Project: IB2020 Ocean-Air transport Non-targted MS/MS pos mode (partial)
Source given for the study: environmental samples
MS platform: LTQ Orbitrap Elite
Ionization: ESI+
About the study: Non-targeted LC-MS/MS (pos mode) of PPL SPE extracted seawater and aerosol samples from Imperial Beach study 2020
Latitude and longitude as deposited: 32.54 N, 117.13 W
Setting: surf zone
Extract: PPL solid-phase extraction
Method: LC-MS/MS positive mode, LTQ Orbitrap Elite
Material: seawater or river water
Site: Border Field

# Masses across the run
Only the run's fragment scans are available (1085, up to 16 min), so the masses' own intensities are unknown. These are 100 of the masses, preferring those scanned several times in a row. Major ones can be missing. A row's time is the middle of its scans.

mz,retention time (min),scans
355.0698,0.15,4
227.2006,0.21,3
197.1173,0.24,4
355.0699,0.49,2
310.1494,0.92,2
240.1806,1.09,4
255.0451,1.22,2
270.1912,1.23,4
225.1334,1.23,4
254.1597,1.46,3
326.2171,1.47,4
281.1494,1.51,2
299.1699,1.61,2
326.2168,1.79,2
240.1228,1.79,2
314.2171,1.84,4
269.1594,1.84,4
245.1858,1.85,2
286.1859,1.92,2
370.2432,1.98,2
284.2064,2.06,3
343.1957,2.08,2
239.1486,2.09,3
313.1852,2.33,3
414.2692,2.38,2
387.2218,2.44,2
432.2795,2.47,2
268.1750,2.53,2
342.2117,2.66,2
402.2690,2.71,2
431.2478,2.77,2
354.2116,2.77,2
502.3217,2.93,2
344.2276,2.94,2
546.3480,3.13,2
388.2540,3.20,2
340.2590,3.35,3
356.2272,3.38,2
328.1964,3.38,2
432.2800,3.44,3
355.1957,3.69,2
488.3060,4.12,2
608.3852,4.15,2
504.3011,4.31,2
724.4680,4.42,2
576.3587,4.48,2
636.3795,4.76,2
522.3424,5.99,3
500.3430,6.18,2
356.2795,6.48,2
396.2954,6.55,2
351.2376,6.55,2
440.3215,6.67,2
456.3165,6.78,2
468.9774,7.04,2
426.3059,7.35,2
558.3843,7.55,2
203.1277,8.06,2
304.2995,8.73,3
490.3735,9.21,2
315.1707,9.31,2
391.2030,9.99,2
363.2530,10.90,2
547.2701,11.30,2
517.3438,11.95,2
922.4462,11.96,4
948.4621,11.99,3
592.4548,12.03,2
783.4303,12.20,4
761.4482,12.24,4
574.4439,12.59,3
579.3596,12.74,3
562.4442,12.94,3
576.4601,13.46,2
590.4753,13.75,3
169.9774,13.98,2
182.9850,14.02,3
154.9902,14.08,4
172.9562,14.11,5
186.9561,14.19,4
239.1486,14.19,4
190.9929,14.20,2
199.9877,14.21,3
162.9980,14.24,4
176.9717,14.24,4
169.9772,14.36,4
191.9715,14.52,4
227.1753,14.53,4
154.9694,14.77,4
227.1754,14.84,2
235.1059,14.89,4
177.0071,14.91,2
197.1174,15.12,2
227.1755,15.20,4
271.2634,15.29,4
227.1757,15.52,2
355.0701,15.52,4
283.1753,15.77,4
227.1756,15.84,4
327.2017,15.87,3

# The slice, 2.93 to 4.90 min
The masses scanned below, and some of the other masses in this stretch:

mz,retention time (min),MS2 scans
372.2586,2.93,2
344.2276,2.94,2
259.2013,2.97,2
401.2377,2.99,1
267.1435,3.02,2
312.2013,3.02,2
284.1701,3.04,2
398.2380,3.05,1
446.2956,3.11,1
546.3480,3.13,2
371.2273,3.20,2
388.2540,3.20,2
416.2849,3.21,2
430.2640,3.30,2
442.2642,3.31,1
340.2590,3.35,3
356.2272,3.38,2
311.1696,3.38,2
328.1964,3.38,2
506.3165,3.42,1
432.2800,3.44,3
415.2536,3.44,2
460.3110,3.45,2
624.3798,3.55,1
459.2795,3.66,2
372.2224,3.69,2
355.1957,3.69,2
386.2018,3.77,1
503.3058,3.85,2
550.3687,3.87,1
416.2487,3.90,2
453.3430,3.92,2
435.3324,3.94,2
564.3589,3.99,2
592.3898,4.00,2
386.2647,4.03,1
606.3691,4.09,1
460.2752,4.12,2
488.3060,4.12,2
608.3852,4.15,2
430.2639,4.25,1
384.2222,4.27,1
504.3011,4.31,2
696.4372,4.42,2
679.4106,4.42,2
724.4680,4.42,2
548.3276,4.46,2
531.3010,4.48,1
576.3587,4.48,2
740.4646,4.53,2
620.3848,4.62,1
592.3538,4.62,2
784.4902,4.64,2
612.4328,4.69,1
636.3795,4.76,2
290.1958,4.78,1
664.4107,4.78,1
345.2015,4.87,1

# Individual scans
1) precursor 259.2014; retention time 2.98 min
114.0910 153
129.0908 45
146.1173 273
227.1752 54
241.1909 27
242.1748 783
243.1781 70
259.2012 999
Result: C13H27N2O3+; most likely C13H26N2O3 as [M+H]+. No structure assigned. Estimated probability 1.00.
Ranked candidates for C13H26N2O3 [M+H]+:
21% methyl 6-(6-aminohexanoylamino)hexanoate, COC(=O)CCCCCNC(=O)CCCCCN (in silico)
79% other
Fragment ions:
259.2012: C13H27N2O3+ precursor
242.1748: C13H24NO3+ (NH3 lost)
227.1752: C12H23N2O2+ (CH4O lost)
146.1173: C7H16NO2+
129.0908: C7H13O2+
114.0910: C6H12NO+

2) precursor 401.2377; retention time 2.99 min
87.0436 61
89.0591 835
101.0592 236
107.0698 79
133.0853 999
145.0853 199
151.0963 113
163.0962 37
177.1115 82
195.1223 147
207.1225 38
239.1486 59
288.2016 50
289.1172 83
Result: C17H37O10+; most likely C17H36O10 as [M+H]+. No structure assigned. Estimated probability 0.97.
Ranked candidates for C17H36O10 [M+H]+:
8% OCCOCCOCCOCCOCC(O)COCCOCCOCCO (in silico)
3% OCCOCCOCCOCCOCC(CO)OCCOCCOCCO (in silico)
89% other
Fragment ions:
239.1486: C10H23O6+
195.1223: C8H19O5+
177.1115: C8H17O4+
151.0963: C6H15O4+
145.0853: C7H13O3+
133.0853: C6H13O3+
107.0698: C4H11O3+
101.0592: C5H9O2+
89.0591: C4H9O2+
87.0436: C4H7O2+

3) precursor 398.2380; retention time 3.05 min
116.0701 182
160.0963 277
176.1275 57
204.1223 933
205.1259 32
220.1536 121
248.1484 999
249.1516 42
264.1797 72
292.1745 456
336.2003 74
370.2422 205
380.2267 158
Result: The ion is C17H36NO9+. Estimated probability 0.95.
Fragment ions:
380.2267: C17H34NO8+ (H2O lost)
370.2422: C16H36NO8+ (CO lost)
336.2003: C15H30NO7+ (C2H6O2 lost)
292.1745: C13H26NO6+
264.1797: C12H26NO5+
248.1484: C11H22NO5+
220.1536: C10H22NO4+
204.1223: C9H18NO4+
176.1275: C8H18NO3+
160.0963: C7H14NO3+
116.0701: C5H10NO2+

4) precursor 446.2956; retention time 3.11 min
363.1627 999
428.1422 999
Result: The ion is C19H44NO10+. This scan alone may not settle the call.

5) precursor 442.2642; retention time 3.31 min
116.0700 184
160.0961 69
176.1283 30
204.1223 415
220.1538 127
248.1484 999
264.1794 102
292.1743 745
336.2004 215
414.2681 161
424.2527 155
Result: Best ion formula, uncertain: C19H40NO10+. Estimated probability 0.84.
Fragment ions:
424.2527: C19H38NO9+ (H2O lost)
414.2681: C18H40NO9+ (CO lost)
336.2004: C15H30NO7+
292.1743: C13H26NO6+
264.1794: C12H26NO5+
248.1484: C11H22NO5+
220.1538: C10H22NO4+
204.1223: C9H18NO4+
160.0961: C7H14NO3+
116.0700: C5H10NO2+

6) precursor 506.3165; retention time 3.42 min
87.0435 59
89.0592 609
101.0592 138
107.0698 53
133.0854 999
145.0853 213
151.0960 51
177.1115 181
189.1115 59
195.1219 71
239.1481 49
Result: Level 3: related to the [M+NH4]+ ion of undecaethylene glycol, OCCOCCOCCOCCOCCOCCOCCOCCOCCOCCOCCO, with -CH2 (-14.0157 Da). Formula C21H44O12, [M+NH4]+. The link is tentative.
Fragment ions:
177.1115: C8H17O4+
133.0854: C6H13O3+
89.0592: C4H9O2+
87.0435: C4H7O2+

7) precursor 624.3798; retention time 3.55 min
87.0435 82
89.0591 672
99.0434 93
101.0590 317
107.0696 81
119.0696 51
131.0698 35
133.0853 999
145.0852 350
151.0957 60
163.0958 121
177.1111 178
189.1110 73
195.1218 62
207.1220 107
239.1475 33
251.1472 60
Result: C26H58NO15+; most likely C26H54O15 as [M+NH4]+. No structure assigned. Estimated probability 0.96.
Fragment ions:
251.1472: C11H23O6+
207.1220: C9H19O5+
195.1218: C8H19O5+
189.1110: C9H17O4+
177.1111: C8H17O4+
163.0958: C7H15O4+
151.0957: C6H15O4+
145.0852: C7H13O3+
133.0853: C6H13O3+
119.0696: C5H11O3+
107.0696: C4H11O3+
101.0590: C5H9O2+
99.0434: C5H7O2+
89.0591: C4H9O2+
87.0435: C4H7O2+

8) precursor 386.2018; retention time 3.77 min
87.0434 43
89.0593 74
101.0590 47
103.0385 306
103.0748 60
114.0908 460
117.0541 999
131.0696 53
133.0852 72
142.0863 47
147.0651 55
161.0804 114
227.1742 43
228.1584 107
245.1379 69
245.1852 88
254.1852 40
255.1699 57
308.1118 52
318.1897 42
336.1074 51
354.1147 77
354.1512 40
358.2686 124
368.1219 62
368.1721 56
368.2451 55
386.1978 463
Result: The ion is C15H32NO10+. Estimated probability 0.98. Likely class: Carboxylic acids and derivatives.
Fragment ions:
386.1978: C15H32NO10+ precursor
245.1379: C12H21O5+
228.1584: C12H22NO3+
161.0804: C7H13O4+
147.0651: C6H11O4+
133.0852: C6H13O3+
131.0696: C6H11O3+
117.0541: C5H9O3+
103.0748: C5H11O2+
103.0385: C4H7O3+
101.0590: C5H9O2+
89.0593: C4H9O2+
87.0434: C4H7O2+

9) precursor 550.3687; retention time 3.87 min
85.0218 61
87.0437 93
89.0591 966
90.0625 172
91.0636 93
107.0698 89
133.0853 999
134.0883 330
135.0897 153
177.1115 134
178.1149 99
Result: Small ions: 133.0853 C6H13O3+, 107.0698 C4H11O3+, 89.0591 C4H9O2+, 87.0437 C4H7O2+. Commonly read as 133.0853 (polyethylene glycol unit), 89.0591 (polyethylene glycol unit), though other structures fit. No confident formula. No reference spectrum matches.

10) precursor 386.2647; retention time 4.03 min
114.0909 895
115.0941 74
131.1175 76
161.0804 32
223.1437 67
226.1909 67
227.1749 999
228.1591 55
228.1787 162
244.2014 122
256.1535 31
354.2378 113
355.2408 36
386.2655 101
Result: C19H36N3O5+; most likely C19H35N3O5 as [M+H]+. No structure assigned. Estimated probability 0.99.
Fragment ions:
386.2655: C19H36N3O5+ precursor
354.2378: C18H32N3O4+ (CH4O lost)
244.2014: C12H26N3O2+
228.1591: C12H22NO3+
227.1749: C12H23N2O2+
226.1909: C12H24N3O+
223.1437: C12H19N2O2+
131.1175: C6H15N2O+
114.0909: C6H12NO+

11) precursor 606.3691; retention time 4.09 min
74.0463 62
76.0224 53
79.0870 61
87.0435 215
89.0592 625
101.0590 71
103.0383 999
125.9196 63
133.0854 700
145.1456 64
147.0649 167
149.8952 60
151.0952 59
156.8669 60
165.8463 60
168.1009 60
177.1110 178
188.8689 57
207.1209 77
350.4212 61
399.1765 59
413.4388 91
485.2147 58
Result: C26H56NO14+; most likely C26H52O14 as [M+NH4]+. No structure assigned. Estimated probability 0.94.
Ranked candidates for C26H52O14 [M+NH4]+:
11% CCOC(=O)COCCOCCOCCOCCOCCOCCOCCOCCOCCOCCOCCO (in silico)
6% COC(=O)CCOCCOCCOCCOCCOCCOCCOCCOCCOCCOCCOCCO
83% other
Fragment ions:
207.1209: C9H19O5+
177.1110: C8H17O4+
168.1009: C9H14NO2+
151.0952: C6H15O4+
147.0649: C6H11O4+
133.0854: C6H13O3+
103.0383: C4H7O3+
101.0590: C5H9O2+
89.0592: C4H9O2+
87.0435: C4H7O2+

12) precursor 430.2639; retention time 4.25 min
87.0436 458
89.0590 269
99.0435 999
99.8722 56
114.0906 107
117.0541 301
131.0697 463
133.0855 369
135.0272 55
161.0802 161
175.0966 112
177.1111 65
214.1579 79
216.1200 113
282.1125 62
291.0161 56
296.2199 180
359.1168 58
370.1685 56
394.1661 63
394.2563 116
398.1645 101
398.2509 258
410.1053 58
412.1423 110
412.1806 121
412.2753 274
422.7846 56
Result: Small ions: 161.0802 C7H13O4+, 133.0855 C6H13O3+, 131.0697 C6H11O3+, 117.0541 C5H9O3+, 114.0906 C6H12NO+, 99.0435 C5H7O2+, 89.0590 C4H9O2+, 87.0436 C4H7O2+. Commonly read as 133.0855 (polyethylene glycol unit), 89.0590 (polyethylene glycol unit), though other structures fit. Formula candidates: C18H40NO10+, score 0.35. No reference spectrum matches.

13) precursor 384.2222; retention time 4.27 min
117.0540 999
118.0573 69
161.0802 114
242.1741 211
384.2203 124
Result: The ion is C16H34NO9+. Estimated probability 0.91.
Fragment ions:
384.2203: C16H34NO9+ precursor
242.1741: C13H24NO3+
161.0802: C7H13O4+
117.0540: C5H9O3+

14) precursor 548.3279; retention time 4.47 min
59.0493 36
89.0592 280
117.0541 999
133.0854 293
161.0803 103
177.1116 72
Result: Likely COC(=O)COCCOCCOCCOCCOCCOCCOCCOCCOCCOCCO (C23H46O13, [M+NH4]+). Estimated probability 0.73.
Ranked candidates for C23H46O13 [M+NH4]+:
73% COC(=O)COCCOCCOCCOCCOCCOCCOCCOCCOCCOCCO
4% O=C(O)CCOCCOCCOCCOCCOCCOCCOCCOCCOCCOCCO
23% other
Fragment ions:
177.1116: C8H17O4+ (piece *CCOCCOCCOCCO)
161.0803: C7H13O4+
133.0854: C6H13O3+ (piece *CCOCCOCCO)
117.0541: C5H9O3+
89.0592: C4H9O2+ (piece *CCOCCO)

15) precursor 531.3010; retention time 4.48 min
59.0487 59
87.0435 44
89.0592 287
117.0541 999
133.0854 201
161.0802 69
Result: Comes out with scan 14, and together they fit one molecule, C23H46O13, as [M+NH4]+ there and [M+H]+ here. So this ion is probably C23H47O13+.
Fragment ions:
161.0802: C7H13O4+
133.0854: C6H13O3+
117.0541: C5H9O3+
89.0592: C4H9O2+
87.0435: C4H7O2+

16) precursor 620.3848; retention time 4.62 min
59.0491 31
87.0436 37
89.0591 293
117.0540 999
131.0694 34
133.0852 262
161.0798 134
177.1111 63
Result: C27H58NO14+; most likely C27H54O14 as [M+NH4]+. No structure assigned. Estimated probability 0.98.
Ranked candidates for C27H54O14 [M+NH4]+:
42% CCOCCOCCOCCOCCOCCOCCOCCOCCOCCOCCOCCOCC(=O)OC
58% other
Fragment ions:
177.1111: C8H17O4+
161.0798: C7H13O4+
133.0852: C6H13O3+
117.0540: C5H9O3+
89.0591: C4H9O2+

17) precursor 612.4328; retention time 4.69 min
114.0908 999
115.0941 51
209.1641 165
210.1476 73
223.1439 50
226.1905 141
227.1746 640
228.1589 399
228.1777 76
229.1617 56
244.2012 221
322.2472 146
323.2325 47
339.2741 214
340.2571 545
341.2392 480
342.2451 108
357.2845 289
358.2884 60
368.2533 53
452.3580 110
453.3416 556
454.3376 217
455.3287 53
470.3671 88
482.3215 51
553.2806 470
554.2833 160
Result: C31H58N5O7+; most likely C31H57N5O7 as [M+H]+. No structure assigned. Estimated probability 0.94.
Ranked candidates for C31H57N5O7 [M+H]+:
10% COC(=O)CCCCC(=O)NCCCCCC(=O)NCCCCCC(=O)NCCCCCC(=O)NCCCCCC(N)=O (in silico)
90% other
Fragment ions:
470.3671: C24H48N5O4+
454.3376: C23H44N5O4+
453.3416: C24H45N4O4+
452.3580: C24H46N5O3+
368.2533: C19H34N3O4+
357.2845: C18H37N4O3+
340.2571: C18H34N3O3+
339.2741: C18H35N4O2+
322.2472: C18H32N3O2+
244.2012: C12H26N3O2+
228.1589: C12H22NO3+
227.1746: C12H23N2O2+
226.1905: C12H24N3O+
223.1439: C12H19N2O2+
210.1476: C12H20NO2+
209.1641: C12H21N2O+
114.0908: C6H12NO+

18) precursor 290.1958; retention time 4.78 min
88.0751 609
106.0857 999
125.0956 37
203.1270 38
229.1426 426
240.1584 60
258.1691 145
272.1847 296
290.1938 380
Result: C14H28NO5+; most likely C14H27NO5 as [M+H]+. No structure assigned. Estimated probability 1.00.
Ranked candidates for C14H27NO5 [M+H]+:
11% O=C(O)CCCCCCCCC(=O)OCCNCCO (in silico)
89% other
Fragment ions:
290.1938: C14H28NO5+ precursor
272.1847: C14H26NO4+ (H2O lost)
258.1691: C13H24NO4+ (CH4O lost)
240.1584: C13H22NO3+
229.1426: C12H21O4+ (C2H7NO lost)
106.0857: C4H12NO2+
88.0751: C4H10NO+

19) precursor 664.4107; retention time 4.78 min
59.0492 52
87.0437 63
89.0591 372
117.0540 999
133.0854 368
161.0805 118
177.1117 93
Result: C29H62NO15+; most likely C29H58O15 as [M+NH4]+. No structure assigned. Estimated probability 0.96.
Ranked candidates for C29H58O15 [M+NH4]+:
17% CCOCCOCCOCCOCCOCCOCCOCCOCCOCCOCCOCCOCCOCC(=O)OC
5% CCOC(=O)CCOCCOCCOCCOCCOCCOCCOCCOCCOCCOCCOCCOCCO
78% other
Fragment ions:
177.1117: C8H17O4+
161.0805: C7H13O4+
133.0854: C6H13O3+
117.0540: C5H9O3+
89.0591: C4H9O2+
87.0437: C4H7O2+
59.0492: C3H7O+

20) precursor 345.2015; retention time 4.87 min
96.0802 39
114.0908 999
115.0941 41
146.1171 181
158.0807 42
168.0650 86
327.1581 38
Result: C16H29N2O6+; most likely C16H28N2O6 as [M+H]+. No structure assigned. Estimated probability 0.76.
Ranked candidates for C16H28N2O6 [M+H]+:
17% COC(=O)CCCCCNC(=O)C(=O)NCCCCCC(=O)OC (in silico)
83% other
Fragment ions:
168.0650: C8H10NO3+
158.0807: C7H12NO3+
146.1171: C7H16NO2+
114.0908: C6H12NO+

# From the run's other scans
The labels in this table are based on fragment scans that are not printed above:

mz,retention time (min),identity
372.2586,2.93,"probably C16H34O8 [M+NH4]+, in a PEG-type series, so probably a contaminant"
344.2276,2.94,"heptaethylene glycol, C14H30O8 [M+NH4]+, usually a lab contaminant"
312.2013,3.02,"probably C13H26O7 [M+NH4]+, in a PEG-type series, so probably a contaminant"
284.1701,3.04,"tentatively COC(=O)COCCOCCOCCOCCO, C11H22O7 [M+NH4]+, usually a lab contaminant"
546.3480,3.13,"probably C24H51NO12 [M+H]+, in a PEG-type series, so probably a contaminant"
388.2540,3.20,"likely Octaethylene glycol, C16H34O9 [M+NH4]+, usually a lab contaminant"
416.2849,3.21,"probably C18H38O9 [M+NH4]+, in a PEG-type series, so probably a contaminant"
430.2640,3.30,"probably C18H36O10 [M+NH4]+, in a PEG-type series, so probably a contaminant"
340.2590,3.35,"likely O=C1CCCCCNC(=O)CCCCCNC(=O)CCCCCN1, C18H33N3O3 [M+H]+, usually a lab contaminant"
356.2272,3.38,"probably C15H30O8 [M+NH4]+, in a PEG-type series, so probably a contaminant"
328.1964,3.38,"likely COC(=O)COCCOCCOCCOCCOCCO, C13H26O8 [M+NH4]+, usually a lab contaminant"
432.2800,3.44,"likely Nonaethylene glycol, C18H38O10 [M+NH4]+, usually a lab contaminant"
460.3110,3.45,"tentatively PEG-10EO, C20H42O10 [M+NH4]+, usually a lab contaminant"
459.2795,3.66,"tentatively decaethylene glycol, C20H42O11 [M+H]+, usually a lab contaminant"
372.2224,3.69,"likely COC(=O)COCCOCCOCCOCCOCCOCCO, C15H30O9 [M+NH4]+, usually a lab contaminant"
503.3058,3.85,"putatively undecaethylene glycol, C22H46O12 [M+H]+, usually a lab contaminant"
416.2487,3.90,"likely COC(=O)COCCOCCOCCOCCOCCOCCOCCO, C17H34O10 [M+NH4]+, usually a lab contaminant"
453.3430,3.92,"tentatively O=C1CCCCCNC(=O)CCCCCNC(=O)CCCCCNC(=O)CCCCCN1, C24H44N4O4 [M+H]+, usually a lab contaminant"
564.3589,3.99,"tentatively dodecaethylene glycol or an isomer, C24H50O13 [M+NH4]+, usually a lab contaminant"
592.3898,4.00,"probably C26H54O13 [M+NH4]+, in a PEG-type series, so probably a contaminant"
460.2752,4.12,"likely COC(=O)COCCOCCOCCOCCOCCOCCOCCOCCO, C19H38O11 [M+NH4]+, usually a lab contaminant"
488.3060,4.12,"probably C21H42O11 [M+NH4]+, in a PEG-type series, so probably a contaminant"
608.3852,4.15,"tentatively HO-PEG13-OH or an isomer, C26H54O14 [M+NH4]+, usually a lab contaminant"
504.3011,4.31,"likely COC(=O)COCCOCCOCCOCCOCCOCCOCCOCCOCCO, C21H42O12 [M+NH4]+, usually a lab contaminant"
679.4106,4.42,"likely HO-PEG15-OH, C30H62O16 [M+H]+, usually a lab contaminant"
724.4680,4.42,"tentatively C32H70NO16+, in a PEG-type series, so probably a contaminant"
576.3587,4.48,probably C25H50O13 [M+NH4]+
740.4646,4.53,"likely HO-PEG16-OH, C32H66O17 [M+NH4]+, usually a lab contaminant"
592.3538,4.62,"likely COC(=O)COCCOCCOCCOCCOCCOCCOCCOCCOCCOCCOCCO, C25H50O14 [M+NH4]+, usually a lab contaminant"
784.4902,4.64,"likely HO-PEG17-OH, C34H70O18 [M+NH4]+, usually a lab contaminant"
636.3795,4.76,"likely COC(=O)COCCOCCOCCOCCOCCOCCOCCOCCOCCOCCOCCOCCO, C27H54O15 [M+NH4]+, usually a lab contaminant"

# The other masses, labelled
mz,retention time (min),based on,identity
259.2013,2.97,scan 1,probably C13H26N2O3 [M+H]+
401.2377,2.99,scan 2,probably C17H36O10 [M+H]+
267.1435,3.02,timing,"probably [M+H]+ of the molecule that gives 284.1701 (tentatively COC(=O)COCCOCCOCCOCCO), usually a lab contaminant"
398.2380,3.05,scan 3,"C17H36NO9+, in a PEG-type series, so probably a contaminant"
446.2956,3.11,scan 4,probably C19H44NO10+
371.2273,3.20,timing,"probably [M+H]+ of the molecule that gives 388.2540 (likely Octaethylene glycol), usually a lab contaminant"
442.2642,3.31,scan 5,"tentatively C19H40NO10+, in a PEG-type series, so probably a contaminant"
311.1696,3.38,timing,"probably [M+H]+ of the molecule that gives 328.1964 (likely COC(=O)COCCOCCOCCOCCOCCO), usually a lab contaminant"
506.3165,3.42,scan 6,probably C21H44O12 [M+NH4]+
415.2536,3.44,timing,"probably [M+H]+ of the molecule that gives 432.2800 (likely Nonaethylene glycol), usually a lab contaminant"
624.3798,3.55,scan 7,probably C26H54O15 [M+NH4]+
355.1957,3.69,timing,"probably [M+H]+ of the molecule that gives 372.2224 (likely COC(=O)COCCOCCOCCOCCOCCOCCO), usually a lab contaminant"
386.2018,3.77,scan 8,C15H32NO10+
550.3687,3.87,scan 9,unassigned
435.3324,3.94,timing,"probably [M+H-H2O]+ of the molecule that gives 453.3430 (tentatively O=C1CCCCCNC(=O)CCCCCNC(=O)CCCCCNC(=O)CCCCCN1), usually a lab contaminant"
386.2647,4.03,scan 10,probably C19H35N3O5 [M+H]+
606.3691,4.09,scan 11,probably C26H52O14 [M+NH4]+
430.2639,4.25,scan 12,unassigned
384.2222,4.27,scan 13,C16H34NO9+
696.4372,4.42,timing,"probably [M+NH4]+ of the molecule that gives 679.4106 (likely HO-PEG15-OH), usually a lab contaminant"
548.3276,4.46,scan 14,"likely COC(=O)COCCOCCOCCOCCOCCOCCOCCOCCOCCOCCO, C23H46O13 [M+NH4]+, usually a lab contaminant"
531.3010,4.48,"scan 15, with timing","probably [M+H]+ of the molecule that gives 548.3276 (likely COC(=O)COCCOCCOCCOCCOCCOCCOCCOCCOCCOCCO), usually a lab contaminant"
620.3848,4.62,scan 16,probably C27H54O14 [M+NH4]+
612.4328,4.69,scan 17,probably C31H57N5O7 [M+H]+
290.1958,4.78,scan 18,probably C14H27NO5 [M+H]+
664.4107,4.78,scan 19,probably C29H58O15 [M+NH4]+
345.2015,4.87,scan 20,probably C16H28N2O6 [M+H]+

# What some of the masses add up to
- At 3.04 min, 2 masses probably come from one molecule, tentatively COC(=O)COCCOCCOCCOCCO (C11H22O7), usually a lab contaminant: 284.1701 [M+NH4]+ and 267.1435 [M+H]+.
- At 3.20 min, 2 masses probably come from one molecule, likely Octaethylene glycol (C16H34O9), usually a lab contaminant: 388.2540 [M+NH4]+ and 371.2273 [M+H]+.
- At 3.38 min, 2 masses probably come from one molecule, likely COC(=O)COCCOCCOCCOCCOCCO (C13H26O8), usually a lab contaminant: 328.1964 [M+NH4]+ and 311.1696 [M+H]+.
- At 3.44 min, 2 masses probably come from one molecule, likely Nonaethylene glycol (C18H38O10), usually a lab contaminant: 432.2800 [M+NH4]+ and 415.2536 [M+H]+.
- At 3.69 min, 2 masses probably come from one molecule, likely COC(=O)COCCOCCOCCOCCOCCOCCO (C15H30O9), usually a lab contaminant: 372.2224 [M+NH4]+ and 355.1957 [M+H]+.
- At 3.92 min, 2 masses probably come from one molecule, tentatively O=C1CCCCCNC(=O)CCCCCNC(=O)CCCCCNC(=O)CCCCCN1 (C24H44N4O4), usually a lab contaminant: 453.3430 [M+H]+ and 435.3324 [M+H-H2O]+.
- At 4.42 min, 2 masses probably come from one molecule, likely HO-PEG15-OH (C30H62O16), usually a lab contaminant: 679.4106 [M+H]+ and 696.4372 [M+NH4]+.
- At 4.46 min, 2 masses probably come from one molecule, likely COC(=O)COCCOCCOCCOCCOCCOCCOCCOCCOCCOCCO (C23H46O13), usually a lab contaminant: 548.3276 [M+NH4]+ and 531.3010 [M+H]+.